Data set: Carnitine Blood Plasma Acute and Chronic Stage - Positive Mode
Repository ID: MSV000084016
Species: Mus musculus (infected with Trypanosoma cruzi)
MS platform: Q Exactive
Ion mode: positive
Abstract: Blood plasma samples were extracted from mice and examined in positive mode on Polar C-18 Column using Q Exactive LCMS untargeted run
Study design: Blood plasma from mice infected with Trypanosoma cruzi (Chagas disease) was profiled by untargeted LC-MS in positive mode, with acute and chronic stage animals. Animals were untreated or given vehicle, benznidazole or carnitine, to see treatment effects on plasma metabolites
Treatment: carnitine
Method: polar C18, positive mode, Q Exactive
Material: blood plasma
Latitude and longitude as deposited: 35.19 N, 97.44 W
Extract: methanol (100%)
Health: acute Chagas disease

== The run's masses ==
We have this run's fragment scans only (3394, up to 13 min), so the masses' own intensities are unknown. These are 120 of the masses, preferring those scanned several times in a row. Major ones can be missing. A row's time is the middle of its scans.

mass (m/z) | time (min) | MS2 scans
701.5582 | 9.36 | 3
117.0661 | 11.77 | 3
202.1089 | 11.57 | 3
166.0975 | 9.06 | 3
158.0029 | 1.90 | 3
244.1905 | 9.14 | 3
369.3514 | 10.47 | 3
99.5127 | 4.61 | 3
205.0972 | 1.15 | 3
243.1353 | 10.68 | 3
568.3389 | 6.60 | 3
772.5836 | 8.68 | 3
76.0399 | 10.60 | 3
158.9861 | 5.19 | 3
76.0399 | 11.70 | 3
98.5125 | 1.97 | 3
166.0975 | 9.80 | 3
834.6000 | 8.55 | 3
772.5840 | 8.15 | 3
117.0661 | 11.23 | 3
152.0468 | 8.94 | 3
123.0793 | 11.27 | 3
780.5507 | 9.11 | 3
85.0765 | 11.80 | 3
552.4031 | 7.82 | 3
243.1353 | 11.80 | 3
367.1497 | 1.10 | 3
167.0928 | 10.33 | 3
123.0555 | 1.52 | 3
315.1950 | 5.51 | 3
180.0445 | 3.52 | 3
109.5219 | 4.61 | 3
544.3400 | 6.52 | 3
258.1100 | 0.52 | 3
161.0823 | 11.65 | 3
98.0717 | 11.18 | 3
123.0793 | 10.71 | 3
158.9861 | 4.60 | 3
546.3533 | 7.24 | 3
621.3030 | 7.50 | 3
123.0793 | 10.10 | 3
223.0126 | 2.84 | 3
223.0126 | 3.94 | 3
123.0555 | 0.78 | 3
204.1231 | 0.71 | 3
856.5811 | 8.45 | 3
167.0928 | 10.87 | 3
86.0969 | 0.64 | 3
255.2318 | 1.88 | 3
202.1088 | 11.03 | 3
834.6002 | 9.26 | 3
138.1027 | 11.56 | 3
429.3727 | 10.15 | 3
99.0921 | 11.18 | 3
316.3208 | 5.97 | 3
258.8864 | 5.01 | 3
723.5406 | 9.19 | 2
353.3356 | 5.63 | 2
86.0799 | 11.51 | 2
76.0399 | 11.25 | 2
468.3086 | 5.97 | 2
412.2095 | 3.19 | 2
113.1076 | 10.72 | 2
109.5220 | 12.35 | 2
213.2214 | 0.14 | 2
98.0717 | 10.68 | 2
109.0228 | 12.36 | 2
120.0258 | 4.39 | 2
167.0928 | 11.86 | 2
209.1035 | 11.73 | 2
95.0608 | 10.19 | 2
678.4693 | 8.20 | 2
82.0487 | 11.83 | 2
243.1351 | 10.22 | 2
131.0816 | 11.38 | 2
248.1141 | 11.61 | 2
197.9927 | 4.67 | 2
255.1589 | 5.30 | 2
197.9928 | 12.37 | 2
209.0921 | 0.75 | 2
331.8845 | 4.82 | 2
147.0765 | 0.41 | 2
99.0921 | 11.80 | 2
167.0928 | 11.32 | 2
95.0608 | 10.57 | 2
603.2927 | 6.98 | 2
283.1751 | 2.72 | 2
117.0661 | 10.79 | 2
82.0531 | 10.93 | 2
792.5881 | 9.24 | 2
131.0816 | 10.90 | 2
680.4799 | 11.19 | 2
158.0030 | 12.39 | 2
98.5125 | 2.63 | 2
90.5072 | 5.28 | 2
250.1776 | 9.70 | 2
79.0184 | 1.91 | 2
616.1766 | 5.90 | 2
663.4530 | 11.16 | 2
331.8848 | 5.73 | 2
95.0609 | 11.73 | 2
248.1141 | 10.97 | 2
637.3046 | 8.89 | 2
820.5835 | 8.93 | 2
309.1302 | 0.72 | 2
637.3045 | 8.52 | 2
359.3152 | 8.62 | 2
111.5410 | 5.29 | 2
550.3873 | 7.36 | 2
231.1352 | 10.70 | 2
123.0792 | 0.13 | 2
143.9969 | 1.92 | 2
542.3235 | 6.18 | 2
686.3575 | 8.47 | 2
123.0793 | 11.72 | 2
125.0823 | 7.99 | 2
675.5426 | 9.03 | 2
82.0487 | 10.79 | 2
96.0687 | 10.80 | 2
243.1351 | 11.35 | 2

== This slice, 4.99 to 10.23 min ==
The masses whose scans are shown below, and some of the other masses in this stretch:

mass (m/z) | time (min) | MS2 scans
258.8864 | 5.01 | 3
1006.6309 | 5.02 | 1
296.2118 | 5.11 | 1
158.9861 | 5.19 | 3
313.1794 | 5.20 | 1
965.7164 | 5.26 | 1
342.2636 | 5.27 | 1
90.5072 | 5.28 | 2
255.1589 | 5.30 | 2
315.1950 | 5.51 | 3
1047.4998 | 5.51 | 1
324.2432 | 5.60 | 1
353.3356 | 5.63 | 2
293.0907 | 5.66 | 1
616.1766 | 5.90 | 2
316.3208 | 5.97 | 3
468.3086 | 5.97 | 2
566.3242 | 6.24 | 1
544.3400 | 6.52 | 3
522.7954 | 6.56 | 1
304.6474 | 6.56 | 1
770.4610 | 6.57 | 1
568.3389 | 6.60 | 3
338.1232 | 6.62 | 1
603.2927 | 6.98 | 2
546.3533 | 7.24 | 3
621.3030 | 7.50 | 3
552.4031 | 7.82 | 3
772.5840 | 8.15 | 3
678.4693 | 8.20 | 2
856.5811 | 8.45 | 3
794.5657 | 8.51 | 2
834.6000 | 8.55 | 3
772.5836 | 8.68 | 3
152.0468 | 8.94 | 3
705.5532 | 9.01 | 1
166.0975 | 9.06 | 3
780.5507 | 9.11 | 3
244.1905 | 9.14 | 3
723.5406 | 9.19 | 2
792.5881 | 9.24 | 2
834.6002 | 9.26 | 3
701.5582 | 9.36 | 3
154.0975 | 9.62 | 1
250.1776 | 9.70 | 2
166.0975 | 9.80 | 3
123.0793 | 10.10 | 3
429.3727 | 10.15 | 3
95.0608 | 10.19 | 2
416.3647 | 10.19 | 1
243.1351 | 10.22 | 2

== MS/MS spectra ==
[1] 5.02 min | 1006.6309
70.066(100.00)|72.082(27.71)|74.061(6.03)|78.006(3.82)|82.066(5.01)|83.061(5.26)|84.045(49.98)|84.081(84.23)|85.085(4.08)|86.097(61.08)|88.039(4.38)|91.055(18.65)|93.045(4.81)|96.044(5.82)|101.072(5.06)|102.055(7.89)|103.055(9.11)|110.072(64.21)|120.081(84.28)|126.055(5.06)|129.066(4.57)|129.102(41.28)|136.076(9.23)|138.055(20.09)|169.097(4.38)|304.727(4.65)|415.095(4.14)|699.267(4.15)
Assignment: Low-mass fragments fit 138.055 C7H8NO2+, 136.076 C8H10NO+, 120.081 C8H10N+, 110.072 C5H8N3+, 103.055 C8H7+, 102.055 C4H8NO2+, 101.072 C4H9N2O+, 96.044 C5H6NO+, 91.055 C7H7+, 86.097 C5H12N+, 84.081 C5H10N+, 84.045 C4H6NO+, 83.061 C4H7N2+, 82.066 C5H8N+, 74.061 C3H8NO+, 72.082 C4H10N+, 70.066 C4H8N+. Formula: undetermined. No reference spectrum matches.

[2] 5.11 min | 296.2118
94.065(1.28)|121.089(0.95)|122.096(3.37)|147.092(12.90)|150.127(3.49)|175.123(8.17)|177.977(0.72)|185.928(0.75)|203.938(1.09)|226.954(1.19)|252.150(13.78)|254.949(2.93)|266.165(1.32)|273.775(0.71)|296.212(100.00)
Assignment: Likely formula C19H25N3 ([M+H]+, ion C19H26N3+).
Fragment ions:
  94.065 C6H8N+
  122.096 C8H12N+
  147.092 C9H11N2+
  150.127 C10H16N+
  175.123 C11H15N2+
  252.150 C16H18N3+
  266.165 C17H20N3+
  296.212 C19H26N3+ (precursor)
Structure candidates for C19H25N3 [M+H]+, most likely first:
  CCNc1ccc(C(=N)c2ccc(N(CC)CC)cc2)cc1 (in silico) (17%)
  CCN(CC)c1ccc(C(=N)c2ccc(N(C)C)cc2)cc1 (11%)
  not listed (72%)

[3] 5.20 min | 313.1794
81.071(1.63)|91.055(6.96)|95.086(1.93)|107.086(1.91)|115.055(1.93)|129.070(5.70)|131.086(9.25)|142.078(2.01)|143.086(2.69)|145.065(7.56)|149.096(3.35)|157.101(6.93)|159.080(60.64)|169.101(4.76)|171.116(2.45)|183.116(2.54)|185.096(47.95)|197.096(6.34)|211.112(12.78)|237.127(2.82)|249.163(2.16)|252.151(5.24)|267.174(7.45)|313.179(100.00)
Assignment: Composition C20H25O3+; not identified further.
Fragment ions:
  91.055 C7H7+
  129.070 C10H9+
  131.086 C10H11+
  143.086 C11H11+
  145.065 C10H9O+
  149.096 C10H13O+
  157.101 C12H13+
  159.080 C11H11O+
  169.101 C13H13+
  183.116 C14H15+
  185.096 C13H13O+
  197.096 C14H13O+
  211.112 C15H15O+
  267.174 C19H23O+
  313.179 C20H25O3+ (precursor)

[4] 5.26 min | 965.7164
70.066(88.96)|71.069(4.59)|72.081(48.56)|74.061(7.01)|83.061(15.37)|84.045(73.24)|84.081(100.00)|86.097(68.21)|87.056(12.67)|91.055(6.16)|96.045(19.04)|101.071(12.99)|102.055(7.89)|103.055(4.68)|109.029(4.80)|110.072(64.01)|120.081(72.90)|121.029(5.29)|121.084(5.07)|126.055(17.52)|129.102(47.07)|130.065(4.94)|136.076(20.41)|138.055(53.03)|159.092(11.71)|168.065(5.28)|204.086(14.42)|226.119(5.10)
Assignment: Low-mass fragments fit 159.092 C10H11N2+, 136.076 C8H10NO+, 126.055 C6H8NO2+, 120.081 C8H10N+, 110.072 C5H8N3+, 102.055 C4H8NO2+, 101.071 C4H9N2O+, 96.045 C5H6NO+, 91.055 C7H7+, 87.056 C3H7N2O+, 86.097 C5H12N+, 84.081 C5H10N+, 84.045 C4H6NO+, 83.061 C4H7N2+, 74.061 C3H8NO+, 72.081 C4H10N+, 70.066 C4H8N+. Formula: undetermined. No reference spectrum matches.

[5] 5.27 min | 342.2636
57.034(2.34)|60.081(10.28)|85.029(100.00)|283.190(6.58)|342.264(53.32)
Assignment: [M+H]+ of CAR 12:1, C19H35NO4 (rule-based lipid annotation).
Fragment ions:
  60.081 C3H10N+
  85.029 C4H5O2+
  283.190 C16H27O4+
  342.264 C19H36NO4+ (precursor)

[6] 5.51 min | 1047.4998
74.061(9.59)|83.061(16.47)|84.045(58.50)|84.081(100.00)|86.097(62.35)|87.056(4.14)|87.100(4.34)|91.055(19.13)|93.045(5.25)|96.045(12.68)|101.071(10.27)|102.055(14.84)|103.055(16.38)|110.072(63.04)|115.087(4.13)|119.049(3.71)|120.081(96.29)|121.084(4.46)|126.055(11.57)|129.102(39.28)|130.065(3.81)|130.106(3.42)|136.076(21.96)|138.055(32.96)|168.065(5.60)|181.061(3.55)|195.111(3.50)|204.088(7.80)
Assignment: Low-mass fragments fit 136.076 C8H10NO+, 129.102 C6H13N2O+, 120.081 C8H10N+, 110.072 C5H8N3+, 103.055 C8H7+, 102.055 C4H8NO2+, 101.071 C4H9N2O+, 96.045 C5H6NO+, 93.045 C5H5N2+, 91.055 C7H7+, 86.097 C5H12N+, 84.081 C5H10N+, 84.045 C4H6NO+, 83.061 C4H7N2+, 74.061 C3H8NO+. Formula: undetermined. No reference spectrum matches.

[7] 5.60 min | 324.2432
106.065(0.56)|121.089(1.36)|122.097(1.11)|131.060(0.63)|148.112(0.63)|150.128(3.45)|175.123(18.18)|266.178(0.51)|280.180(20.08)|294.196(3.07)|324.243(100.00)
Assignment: Composition C21H30N3+; not identified further. Likely class: Benzene and substituted derivatives.
Fragment ions:
  122.097 C8H12N+
  150.128 C10H16N+
  175.123 C11H15N2+
  280.180 C18H22N3+
  324.243 C21H30N3+ (precursor)

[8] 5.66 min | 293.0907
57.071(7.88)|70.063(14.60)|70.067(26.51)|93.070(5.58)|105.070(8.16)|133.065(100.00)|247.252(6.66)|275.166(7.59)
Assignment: Low-mass fragments fit 105.070 C8H9+, 93.070 C7H9+, 57.071 C4H9+. Formula: undetermined. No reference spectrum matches.

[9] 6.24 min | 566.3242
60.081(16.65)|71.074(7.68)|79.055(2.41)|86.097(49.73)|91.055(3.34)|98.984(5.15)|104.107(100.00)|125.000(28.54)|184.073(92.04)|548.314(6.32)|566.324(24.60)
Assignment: Composition C28H50NNaO7P+; not identified further.
Fragment ions:
  60.081 C3H10N+
  86.097 C5H12N+
  104.107 C5H14NO+
  548.314 C28H48NNaO6P+
  566.324 C28H50NNaO7P+ (precursor)

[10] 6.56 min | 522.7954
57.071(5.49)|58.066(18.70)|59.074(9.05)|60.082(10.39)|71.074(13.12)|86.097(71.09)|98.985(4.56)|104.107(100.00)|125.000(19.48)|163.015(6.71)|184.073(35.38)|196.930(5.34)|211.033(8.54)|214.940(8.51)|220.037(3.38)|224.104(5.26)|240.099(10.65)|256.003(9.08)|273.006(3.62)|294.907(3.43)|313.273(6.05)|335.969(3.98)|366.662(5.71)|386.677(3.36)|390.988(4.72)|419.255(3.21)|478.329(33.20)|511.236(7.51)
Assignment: Low-mass fragments fit 104.107 C5H14NO+, 86.097 C5H12N+, 60.082 C3H10N+, 58.066 C3H8N+, 57.071 C4H9+. Formula: undetermined. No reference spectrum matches.

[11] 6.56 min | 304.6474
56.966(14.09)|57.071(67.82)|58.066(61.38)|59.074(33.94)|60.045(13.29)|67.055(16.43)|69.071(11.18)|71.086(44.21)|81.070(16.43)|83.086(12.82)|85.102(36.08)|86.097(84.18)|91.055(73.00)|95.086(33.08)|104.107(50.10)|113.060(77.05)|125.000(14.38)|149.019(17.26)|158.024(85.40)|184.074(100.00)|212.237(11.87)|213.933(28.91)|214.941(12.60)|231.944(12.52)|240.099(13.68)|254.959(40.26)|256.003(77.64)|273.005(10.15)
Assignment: Low-mass fragments fit 104.107 C5H14NO+, 95.086 C7H11+, 91.055 C7H7+, 86.097 C5H12N+, 85.102 C6H13+, 83.086 C6H11+, 81.070 C6H9+, 71.086 C5H11+, 69.071 C5H9+, 67.055 C5H7+, 58.066 C3H8N+, 57.071 C4H9+. Formula: undetermined. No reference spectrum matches.

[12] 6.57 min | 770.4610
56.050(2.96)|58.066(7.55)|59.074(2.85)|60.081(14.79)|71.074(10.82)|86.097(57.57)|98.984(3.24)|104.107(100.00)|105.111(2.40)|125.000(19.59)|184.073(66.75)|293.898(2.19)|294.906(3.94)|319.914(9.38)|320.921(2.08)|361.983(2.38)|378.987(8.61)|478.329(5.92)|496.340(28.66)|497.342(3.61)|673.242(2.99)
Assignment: Low-mass fragments fit 104.107 C5H14NO+, 86.097 C5H12N+, 60.081 C3H10N+, 58.066 C3H8N+. Formula: undetermined. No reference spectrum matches.

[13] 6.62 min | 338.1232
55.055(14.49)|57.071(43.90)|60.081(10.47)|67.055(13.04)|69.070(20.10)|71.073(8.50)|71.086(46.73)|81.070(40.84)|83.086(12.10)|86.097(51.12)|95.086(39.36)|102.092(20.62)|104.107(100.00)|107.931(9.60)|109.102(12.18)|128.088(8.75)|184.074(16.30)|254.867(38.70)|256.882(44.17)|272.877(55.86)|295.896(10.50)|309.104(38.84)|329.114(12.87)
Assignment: Low-mass fragments fit 109.102 C8H13+, 104.107 C5H14NO+, 102.092 C5H12NO+, 95.086 C7H11+, 86.097 C5H12N+, 83.086 C6H11+, 81.070 C6H9+, 71.086 C5H11+, 69.070 C5H9+, 67.055 C5H7+, 60.081 C3H10N+, 57.071 C4H9+, 55.055 C4H7+. Formula: undetermined. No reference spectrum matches.

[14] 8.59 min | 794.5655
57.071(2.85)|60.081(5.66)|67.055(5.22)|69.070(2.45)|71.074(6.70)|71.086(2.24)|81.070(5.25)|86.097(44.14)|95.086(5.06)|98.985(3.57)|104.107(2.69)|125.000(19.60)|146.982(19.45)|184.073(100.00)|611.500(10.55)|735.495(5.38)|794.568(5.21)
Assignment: Tentative composition C45H81NO8P+.
Fragment ions:
  60.081 C3H10N+
  67.055 C5H7+
  81.070 C6H9+
  86.097 C5H12N+
  95.086 C7H11+
  125.000 C2H6O4P+
  184.073 C5H15NO4P+
  794.568 C45H81NO8P+ (precursor)

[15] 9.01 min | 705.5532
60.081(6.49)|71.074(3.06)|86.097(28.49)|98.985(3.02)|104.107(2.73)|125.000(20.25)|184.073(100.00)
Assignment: Likely formula C38H77N2O7P ([M+H]+, ion C38H78N2O7P+).
Fragment ions:
  60.081 C3H10N+
  86.097 C5H12N+
  125.000 C2H6O4P+
  184.073 C5H15NO4P+

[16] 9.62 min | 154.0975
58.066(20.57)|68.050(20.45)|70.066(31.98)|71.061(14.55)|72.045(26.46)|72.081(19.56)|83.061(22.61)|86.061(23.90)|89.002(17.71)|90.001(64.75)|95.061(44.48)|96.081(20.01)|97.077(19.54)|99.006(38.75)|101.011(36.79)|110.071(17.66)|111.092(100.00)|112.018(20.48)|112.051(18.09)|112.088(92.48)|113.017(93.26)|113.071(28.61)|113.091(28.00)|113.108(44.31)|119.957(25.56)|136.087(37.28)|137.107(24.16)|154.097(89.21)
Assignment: Likely formula C7H11N3O ([M+H]+, ion C7H12N3O+).
Fragment ions:
  58.066 C3H8N+
  68.050 C4H6N+
  70.066 C4H8N+
  71.061 C3H7N2+
  72.045 C3H6NO+
  72.081 C4H10N+
  83.061 C4H7N2+
  86.061 C4H8NO+
  95.061 C5H7N2+
  96.081 C6H10N+
  97.077 C5H9N2+
  110.071 C5H8N3+
  111.092 C6H11N2+
  112.051 C4H6N3O+
  112.088 C5H10N3+
  113.071 C5H9N2O+
  136.087 C7H10N3+
  154.097 C7H12N3O+ (precursor)
Structure candidates for C7H11N3O [M+H]+, most likely first:
  N-Acetylhistamine, CC(=O)NCCc1c[nH]cn1 (36%)
  not listed (64%)

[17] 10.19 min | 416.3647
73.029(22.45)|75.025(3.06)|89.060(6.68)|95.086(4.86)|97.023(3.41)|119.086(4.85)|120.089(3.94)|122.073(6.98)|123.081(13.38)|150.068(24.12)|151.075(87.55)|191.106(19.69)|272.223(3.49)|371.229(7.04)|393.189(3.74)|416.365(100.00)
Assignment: Low-mass fragments fit 123.081 C8H11O+, 119.086 C9H11+, 95.086 C7H11+, 89.060 C4H9O2+, 73.029 C3H5O2+. Tentative formulas, best first: C24H51NO2P+ 0.15. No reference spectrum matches.

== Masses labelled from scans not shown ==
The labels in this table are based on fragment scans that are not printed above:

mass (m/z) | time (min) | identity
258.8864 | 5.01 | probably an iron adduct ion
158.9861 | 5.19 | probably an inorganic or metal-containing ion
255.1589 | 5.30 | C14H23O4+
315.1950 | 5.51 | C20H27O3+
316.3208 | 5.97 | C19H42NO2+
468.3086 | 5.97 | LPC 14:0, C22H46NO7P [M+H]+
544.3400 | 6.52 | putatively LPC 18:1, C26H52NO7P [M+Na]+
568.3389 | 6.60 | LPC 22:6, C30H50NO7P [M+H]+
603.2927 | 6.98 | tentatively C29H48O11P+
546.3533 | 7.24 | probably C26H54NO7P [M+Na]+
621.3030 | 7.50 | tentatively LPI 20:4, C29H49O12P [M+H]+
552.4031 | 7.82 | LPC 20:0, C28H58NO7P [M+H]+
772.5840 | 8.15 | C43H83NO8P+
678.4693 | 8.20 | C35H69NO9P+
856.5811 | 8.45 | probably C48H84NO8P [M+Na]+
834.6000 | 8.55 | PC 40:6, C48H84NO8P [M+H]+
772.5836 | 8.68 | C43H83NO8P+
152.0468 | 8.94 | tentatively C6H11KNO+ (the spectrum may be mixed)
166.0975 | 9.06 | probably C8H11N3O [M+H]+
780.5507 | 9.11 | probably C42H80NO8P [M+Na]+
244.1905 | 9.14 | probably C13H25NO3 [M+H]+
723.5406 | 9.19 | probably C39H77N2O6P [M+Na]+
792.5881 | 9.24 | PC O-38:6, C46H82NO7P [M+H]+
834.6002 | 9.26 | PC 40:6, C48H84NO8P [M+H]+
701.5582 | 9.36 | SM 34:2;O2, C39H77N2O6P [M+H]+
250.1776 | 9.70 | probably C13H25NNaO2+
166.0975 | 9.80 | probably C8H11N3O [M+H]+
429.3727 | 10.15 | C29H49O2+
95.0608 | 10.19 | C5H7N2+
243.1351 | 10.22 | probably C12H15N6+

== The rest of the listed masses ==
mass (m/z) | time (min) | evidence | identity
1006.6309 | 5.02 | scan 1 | unlabelled
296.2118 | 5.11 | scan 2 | probably C19H25N3 [M+H]+
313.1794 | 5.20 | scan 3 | C20H25O3+
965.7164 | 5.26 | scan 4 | unlabelled
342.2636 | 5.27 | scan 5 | CAR 12:1, C19H35NO4 [M+H]+
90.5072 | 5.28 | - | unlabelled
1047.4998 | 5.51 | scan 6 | unlabelled
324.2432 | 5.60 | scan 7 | C21H30N3+
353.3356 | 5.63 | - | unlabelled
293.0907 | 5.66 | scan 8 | unlabelled
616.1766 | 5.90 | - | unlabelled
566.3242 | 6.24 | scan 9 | C28H50NNaO7P+
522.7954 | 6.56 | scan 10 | unlabelled
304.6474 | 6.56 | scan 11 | unlabelled
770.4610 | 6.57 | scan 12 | unlabelled
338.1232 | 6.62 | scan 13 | unlabelled
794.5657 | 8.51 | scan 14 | tentatively C45H81NO8P+
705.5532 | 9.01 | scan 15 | probably C38H77N2O7P [M+H]+
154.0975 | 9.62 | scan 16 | probably C7H11N3O [M+H]+
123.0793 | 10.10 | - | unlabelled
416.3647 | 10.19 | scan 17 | unlabelled